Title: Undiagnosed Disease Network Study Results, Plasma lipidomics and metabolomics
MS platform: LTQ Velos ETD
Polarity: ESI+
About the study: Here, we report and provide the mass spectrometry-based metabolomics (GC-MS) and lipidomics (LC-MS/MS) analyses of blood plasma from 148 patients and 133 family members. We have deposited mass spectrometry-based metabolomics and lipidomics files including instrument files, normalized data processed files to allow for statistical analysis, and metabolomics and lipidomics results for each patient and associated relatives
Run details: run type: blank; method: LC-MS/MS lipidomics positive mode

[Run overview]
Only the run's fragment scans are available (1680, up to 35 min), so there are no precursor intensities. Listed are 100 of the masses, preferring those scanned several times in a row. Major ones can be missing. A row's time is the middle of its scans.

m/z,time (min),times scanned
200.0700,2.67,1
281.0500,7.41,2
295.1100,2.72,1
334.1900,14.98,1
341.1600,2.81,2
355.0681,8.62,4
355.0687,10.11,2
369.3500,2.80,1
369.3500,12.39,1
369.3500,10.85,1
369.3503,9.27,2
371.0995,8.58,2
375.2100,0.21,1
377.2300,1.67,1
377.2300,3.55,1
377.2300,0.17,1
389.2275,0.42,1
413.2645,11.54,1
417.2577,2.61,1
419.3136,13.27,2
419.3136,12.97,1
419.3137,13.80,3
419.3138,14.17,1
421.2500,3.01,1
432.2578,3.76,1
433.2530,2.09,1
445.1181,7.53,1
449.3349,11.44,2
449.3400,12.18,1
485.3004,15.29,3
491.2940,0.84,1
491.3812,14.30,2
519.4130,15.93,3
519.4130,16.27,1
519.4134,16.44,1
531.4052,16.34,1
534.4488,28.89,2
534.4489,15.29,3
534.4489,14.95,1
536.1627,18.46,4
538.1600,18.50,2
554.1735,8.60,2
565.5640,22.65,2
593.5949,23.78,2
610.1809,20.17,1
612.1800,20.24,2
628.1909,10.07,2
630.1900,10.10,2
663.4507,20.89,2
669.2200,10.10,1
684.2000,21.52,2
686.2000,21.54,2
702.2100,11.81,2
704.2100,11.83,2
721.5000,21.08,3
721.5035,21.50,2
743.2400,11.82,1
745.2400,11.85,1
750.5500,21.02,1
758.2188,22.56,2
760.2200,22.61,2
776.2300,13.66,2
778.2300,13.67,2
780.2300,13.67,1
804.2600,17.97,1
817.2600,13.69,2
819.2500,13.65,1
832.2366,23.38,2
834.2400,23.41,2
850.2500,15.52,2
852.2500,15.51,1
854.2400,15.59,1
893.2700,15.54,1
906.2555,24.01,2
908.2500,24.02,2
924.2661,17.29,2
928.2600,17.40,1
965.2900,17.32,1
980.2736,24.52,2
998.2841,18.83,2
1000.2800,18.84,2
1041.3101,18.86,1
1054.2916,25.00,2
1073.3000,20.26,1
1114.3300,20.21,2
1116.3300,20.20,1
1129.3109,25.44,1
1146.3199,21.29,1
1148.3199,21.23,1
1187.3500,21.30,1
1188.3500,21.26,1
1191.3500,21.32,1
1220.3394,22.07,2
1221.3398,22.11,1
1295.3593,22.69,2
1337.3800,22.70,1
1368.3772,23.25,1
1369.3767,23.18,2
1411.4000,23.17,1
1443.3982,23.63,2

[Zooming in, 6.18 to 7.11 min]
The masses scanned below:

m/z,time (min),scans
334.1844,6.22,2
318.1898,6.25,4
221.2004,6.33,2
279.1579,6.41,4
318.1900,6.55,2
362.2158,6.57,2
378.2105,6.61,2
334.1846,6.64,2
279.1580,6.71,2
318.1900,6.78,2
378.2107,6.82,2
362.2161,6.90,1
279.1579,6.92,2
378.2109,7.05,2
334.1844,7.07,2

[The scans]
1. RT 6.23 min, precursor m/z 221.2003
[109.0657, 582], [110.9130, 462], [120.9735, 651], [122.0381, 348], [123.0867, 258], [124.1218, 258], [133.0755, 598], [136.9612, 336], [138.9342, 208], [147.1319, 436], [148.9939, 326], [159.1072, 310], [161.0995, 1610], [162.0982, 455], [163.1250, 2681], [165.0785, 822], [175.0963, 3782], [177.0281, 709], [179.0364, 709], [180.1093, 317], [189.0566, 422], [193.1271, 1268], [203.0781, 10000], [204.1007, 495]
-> Unknown.

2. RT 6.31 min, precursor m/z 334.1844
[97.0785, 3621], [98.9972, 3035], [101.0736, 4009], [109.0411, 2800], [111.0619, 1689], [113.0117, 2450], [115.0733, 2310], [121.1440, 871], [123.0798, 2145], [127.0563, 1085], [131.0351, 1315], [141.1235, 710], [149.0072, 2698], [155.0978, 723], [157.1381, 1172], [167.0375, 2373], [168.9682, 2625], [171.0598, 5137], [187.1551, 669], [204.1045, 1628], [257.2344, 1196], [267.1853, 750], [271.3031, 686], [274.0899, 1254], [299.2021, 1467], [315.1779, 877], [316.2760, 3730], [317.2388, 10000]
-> Ion formula probably C15H28NO7+. This scan alone may not settle the call. Much of the strong signal is not assigned to this ion.

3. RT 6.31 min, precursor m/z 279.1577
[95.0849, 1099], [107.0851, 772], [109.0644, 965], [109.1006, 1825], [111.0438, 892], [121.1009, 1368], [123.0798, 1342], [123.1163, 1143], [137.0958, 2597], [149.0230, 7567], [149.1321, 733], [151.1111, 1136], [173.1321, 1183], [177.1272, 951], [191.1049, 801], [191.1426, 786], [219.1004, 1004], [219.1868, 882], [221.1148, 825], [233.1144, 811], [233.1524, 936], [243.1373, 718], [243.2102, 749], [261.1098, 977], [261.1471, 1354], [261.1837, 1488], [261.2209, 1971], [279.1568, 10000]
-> Likely formula C16H22O4 ([M+H]+, ion C16H23O4+). (p = 1.00).
Chance of each structure for C16H22O4 [M+H]+:
- Dibutyl phthalate, CCCCOC(=O)c1ccccc1C(=O)OCCCC: 15%
- Octyl hydrogen phthalate, CCCCCCCCOC(=O)c1ccccc1C(=O)O: 6%
- MEHP, CCCCC(CC)COC(=O)c1ccccc1C(=O)O: 4%
- other: 75%
Peak formulas, by exact mass:
- 95.0849 = C7H11+
- 107.0851 = C8H11+
- 109.0644 = C7H9O+
- 109.1006 = C8H13+
- 111.0438 = C6H7O2+
- 121.1009 = C9H13+
- 123.0798 = C8H11O+
- 123.1163 = C9H15+
- 137.0958 = C9H13O+
- 149.0230 = C8H5O3+
- 149.1321 = C11H17+
- 151.1111 = C10H15O+
- 173.1321 = C13H17+
- 177.1272 = C12H17O+
- 191.1426 = C13H19O+
- 219.1004 = C13H15O3+
- 233.1524 = C15H21O2+
- 243.1373 = C16H19O2+
- 261.1471 = C16H21O3+
- 279.1568 = C16H23O4+ (precursor)

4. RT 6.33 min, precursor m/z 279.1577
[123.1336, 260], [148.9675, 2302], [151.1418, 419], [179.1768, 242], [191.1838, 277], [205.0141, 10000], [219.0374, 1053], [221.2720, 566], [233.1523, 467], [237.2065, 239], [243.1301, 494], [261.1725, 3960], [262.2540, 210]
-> Ion formula C16H23O4+; adduct and structure open. This scan alone may not settle the call. Much of the strong signal is not assigned to this ion.

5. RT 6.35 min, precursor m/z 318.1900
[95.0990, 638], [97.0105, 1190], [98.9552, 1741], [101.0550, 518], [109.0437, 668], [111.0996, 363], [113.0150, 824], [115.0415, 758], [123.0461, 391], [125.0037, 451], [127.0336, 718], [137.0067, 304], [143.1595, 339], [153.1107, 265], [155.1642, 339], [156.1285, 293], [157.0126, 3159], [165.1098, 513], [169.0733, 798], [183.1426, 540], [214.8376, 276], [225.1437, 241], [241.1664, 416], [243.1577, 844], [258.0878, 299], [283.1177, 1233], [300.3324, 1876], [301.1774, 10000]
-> Ion formula C15H28NO6+; adduct and structure open. This scan alone may not settle the call. Much of the strong signal is not assigned to this ion.

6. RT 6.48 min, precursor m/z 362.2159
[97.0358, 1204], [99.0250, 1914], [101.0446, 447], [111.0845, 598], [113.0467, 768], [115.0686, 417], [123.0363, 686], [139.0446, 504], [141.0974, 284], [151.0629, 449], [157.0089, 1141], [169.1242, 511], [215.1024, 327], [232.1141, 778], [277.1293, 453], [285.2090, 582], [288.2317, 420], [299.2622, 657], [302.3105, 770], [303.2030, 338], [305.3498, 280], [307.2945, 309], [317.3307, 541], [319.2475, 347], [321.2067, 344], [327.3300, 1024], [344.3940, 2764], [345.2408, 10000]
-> Ion formula C17H32NO7+; adduct and structure open. This scan alone may not settle the call. Much of the strong signal is not assigned to this ion.

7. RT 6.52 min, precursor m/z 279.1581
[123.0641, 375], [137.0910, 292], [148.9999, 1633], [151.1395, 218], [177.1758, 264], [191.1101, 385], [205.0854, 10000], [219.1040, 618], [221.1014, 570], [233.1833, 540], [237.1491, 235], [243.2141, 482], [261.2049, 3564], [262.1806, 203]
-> Ion formula probably C16H23O4+. (p = 0.68).
Peak formulas, by exact mass:
- 205.0854 = C12H13O3+

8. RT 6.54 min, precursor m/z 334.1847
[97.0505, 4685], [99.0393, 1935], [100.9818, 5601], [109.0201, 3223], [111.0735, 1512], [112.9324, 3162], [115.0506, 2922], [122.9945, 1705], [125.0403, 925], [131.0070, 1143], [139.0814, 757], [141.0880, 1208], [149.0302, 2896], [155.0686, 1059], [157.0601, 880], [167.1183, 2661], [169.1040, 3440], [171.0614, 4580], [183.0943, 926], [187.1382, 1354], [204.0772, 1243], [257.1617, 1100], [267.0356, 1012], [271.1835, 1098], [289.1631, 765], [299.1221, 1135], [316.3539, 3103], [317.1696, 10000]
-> Ion formula probably C15H28NO7+. This scan alone may not settle the call. Much of the strong signal is not assigned to this ion.

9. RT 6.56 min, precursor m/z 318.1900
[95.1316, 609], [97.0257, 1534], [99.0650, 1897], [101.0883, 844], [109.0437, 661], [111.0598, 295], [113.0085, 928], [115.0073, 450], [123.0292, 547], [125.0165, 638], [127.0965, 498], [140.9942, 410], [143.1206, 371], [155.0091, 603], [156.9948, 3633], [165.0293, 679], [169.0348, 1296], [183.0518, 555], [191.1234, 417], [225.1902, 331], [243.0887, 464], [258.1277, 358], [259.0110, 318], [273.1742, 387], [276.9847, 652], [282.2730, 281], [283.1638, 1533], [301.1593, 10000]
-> Ion formula C15H28NO6+; adduct and structure open. This scan alone may not settle the call.

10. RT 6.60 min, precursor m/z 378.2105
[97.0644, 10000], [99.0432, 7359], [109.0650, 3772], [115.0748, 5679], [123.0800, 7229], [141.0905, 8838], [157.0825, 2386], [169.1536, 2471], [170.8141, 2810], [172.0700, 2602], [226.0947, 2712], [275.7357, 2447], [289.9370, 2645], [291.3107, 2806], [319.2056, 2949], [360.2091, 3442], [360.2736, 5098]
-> Ion formula probably C17H32NO8+. The call may need more than this one scan. (p = 0.57).
Chance of each structure for C17H28O8 [M+NH4]+:
- C(OCC(COCC1CO1)(COCC1CO1)COCC1CO1)C1CO1: 13%
- other: 87%
Peak formulas, by exact mass:
- 97.0644 = C6H9O+
- 99.0432 = C5H7O2+
- 109.0650 = C7H9O+
- 115.0748 = C6H11O2+
- 123.0800 = C8H11O+
- 141.0905 = C8H13O2+

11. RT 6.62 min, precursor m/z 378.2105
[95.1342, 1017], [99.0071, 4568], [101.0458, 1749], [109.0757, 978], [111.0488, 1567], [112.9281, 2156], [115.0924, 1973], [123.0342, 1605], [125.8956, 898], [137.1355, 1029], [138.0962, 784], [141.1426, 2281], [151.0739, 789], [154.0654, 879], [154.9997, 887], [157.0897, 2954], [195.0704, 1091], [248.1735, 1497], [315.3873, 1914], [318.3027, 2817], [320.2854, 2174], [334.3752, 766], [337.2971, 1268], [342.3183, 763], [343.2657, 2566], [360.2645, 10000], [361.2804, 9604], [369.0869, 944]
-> Small ions: 109.0757 C6H9N2+, 99.0071 C4H3O3+.

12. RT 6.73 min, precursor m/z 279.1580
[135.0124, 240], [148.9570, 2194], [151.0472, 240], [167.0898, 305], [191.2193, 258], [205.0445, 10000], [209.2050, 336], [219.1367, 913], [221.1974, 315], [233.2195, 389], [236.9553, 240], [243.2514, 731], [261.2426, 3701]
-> Ion formula C16H23O4+; adduct and structure open. This scan alone may not settle the call. Much of the strong signal is not assigned to this ion.

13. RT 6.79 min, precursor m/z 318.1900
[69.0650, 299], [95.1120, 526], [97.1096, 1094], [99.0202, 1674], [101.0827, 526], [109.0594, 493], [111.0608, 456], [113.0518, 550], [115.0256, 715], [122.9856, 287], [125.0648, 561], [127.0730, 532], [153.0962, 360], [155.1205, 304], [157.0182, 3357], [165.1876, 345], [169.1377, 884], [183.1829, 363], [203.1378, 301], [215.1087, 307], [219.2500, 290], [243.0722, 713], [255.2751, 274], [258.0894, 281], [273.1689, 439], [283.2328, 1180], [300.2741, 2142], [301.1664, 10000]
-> Likely formula C15H24O6 ([M+NH4]+, ion C15H28NO6+). This scan alone may not settle the call. (p = 0.87).
Peak formulas, by exact mass:
- 273.1689 = C14H25O5+
- 301.1664 = C15H25O6+

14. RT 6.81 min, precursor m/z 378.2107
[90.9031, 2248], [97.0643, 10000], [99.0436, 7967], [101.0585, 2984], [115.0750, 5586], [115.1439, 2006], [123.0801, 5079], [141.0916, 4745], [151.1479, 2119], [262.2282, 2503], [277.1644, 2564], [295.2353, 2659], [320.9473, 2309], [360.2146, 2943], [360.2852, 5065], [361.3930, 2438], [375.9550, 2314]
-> Ranked ion formulas (unconfirmed): C17H32NO8+ 0.31. Small ions: 151.1479 C11H19+, 141.0916 C8H13O2+.

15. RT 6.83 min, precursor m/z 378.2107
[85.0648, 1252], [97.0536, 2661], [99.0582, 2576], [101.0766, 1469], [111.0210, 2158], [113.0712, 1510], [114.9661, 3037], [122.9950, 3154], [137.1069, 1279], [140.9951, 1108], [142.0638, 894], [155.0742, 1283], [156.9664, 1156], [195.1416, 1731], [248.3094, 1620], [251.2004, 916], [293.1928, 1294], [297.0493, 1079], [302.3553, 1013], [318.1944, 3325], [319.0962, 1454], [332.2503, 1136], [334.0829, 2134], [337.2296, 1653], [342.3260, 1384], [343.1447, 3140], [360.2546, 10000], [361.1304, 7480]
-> Ion formula probably C17H32NO8+. This scan alone may not settle the call. Much of the strong signal is not assigned to this ion.

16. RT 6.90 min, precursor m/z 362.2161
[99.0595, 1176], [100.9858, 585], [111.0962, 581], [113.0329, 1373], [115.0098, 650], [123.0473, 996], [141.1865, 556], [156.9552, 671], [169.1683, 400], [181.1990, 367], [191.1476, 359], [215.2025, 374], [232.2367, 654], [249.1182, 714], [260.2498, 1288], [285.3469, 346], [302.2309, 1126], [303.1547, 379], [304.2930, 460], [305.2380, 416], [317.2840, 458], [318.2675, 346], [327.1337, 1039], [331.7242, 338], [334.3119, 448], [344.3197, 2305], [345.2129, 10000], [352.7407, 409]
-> Ion formula C17H32NO7+; adduct and structure open. This scan alone may not settle the call. (p = 0.93).
Peak formulas, by exact mass:
- 100.9858 = C3HO4+

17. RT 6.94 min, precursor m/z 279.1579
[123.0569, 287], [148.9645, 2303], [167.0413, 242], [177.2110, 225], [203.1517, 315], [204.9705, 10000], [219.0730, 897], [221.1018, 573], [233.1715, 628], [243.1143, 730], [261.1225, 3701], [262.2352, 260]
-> Ion formula C16H23O4+; adduct and structure open. This scan alone may not settle the call. Much of the strong signal is not assigned to this ion.

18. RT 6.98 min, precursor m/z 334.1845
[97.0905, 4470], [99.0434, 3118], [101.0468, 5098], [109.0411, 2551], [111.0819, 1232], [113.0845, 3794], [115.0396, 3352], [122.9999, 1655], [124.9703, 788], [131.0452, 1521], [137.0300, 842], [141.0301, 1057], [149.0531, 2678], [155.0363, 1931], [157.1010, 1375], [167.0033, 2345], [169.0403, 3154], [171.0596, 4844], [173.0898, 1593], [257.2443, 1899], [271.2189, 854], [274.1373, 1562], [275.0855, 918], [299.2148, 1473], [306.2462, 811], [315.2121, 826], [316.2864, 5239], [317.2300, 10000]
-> Ion formula probably C15H28NO7+. This scan alone may not settle the call. Much of the strong signal is not assigned to this ion.

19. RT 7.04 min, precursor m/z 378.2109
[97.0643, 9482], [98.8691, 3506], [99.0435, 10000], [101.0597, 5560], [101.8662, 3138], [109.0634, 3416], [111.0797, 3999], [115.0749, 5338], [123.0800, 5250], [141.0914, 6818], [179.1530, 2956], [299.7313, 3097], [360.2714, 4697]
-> Ion formula probably C17H32NO8+. This scan alone may not settle the call. (p = 0.74).
Peak formulas, by exact mass:
- 97.0643 = C6H9O+
- 99.0435 = C5H7O2+
- 101.0597 = C5H9O2+
- 111.0797 = C7H11O+
- 115.0749 = C6H11O2+
- 123.0800 = C8H11O+
- 141.0914 = C8H13O2+

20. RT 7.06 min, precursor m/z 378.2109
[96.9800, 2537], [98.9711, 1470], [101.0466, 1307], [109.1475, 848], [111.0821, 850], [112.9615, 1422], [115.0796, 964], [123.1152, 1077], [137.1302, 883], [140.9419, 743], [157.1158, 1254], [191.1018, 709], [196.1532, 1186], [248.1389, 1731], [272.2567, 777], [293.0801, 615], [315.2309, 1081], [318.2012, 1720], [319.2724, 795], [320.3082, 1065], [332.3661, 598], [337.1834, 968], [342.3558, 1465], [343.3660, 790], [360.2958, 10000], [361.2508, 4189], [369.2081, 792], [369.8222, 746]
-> Ion formula probably C17H32NO8+. This scan alone may not settle the call. Much of the strong signal is not assigned to this ion.

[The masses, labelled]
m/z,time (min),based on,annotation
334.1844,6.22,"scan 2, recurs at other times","tentatively C15H28NO7+ (the spectrum may be mixed) (perhaps background, or a peak's tail)"
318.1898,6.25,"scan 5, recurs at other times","probably C15H28NO6+ (the spectrum may be mixed) (perhaps background, or a peak's tail)"
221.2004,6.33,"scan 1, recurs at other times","unassigned (perhaps background, or a peak's tail)"
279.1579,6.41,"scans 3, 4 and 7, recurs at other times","probably C16H22O4 [M+H]+ (perhaps background, or a peak's tail)"
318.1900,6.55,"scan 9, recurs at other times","probably C15H28NO6+ (perhaps background, or a peak's tail)"
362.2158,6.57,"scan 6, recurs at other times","probably C17H32NO7+ (the spectrum may be mixed) (perhaps background, or a peak's tail)"
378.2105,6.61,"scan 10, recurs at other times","tentatively C17H32NO8+ (perhaps background, or a peak's tail)"
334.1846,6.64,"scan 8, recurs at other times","tentatively C15H28NO7+ (the spectrum may be mixed) (perhaps background, or a peak's tail)"
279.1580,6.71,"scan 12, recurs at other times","probably C16H23O4+ (the spectrum may be mixed) (perhaps background, or a peak's tail)"
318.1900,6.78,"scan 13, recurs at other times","probably C15H24O6 [M+NH4]+ (perhaps background, or a peak's tail)"
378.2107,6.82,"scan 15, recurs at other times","tentatively C17H32NO8+ (the spectrum may be mixed) (perhaps background, or a peak's tail)"
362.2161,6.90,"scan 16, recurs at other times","probably C17H32NO7+ (perhaps background, or a peak's tail)"
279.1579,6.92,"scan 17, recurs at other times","probably C16H23O4+ (the spectrum may be mixed) (perhaps background, or a peak's tail)"
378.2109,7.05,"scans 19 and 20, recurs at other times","tentatively C17H32NO8+ (perhaps background, or a peak's tail)"
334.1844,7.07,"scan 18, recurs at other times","tentatively C15H28NO7+ (the spectrum may be mixed) (perhaps background, or a peak's tail)"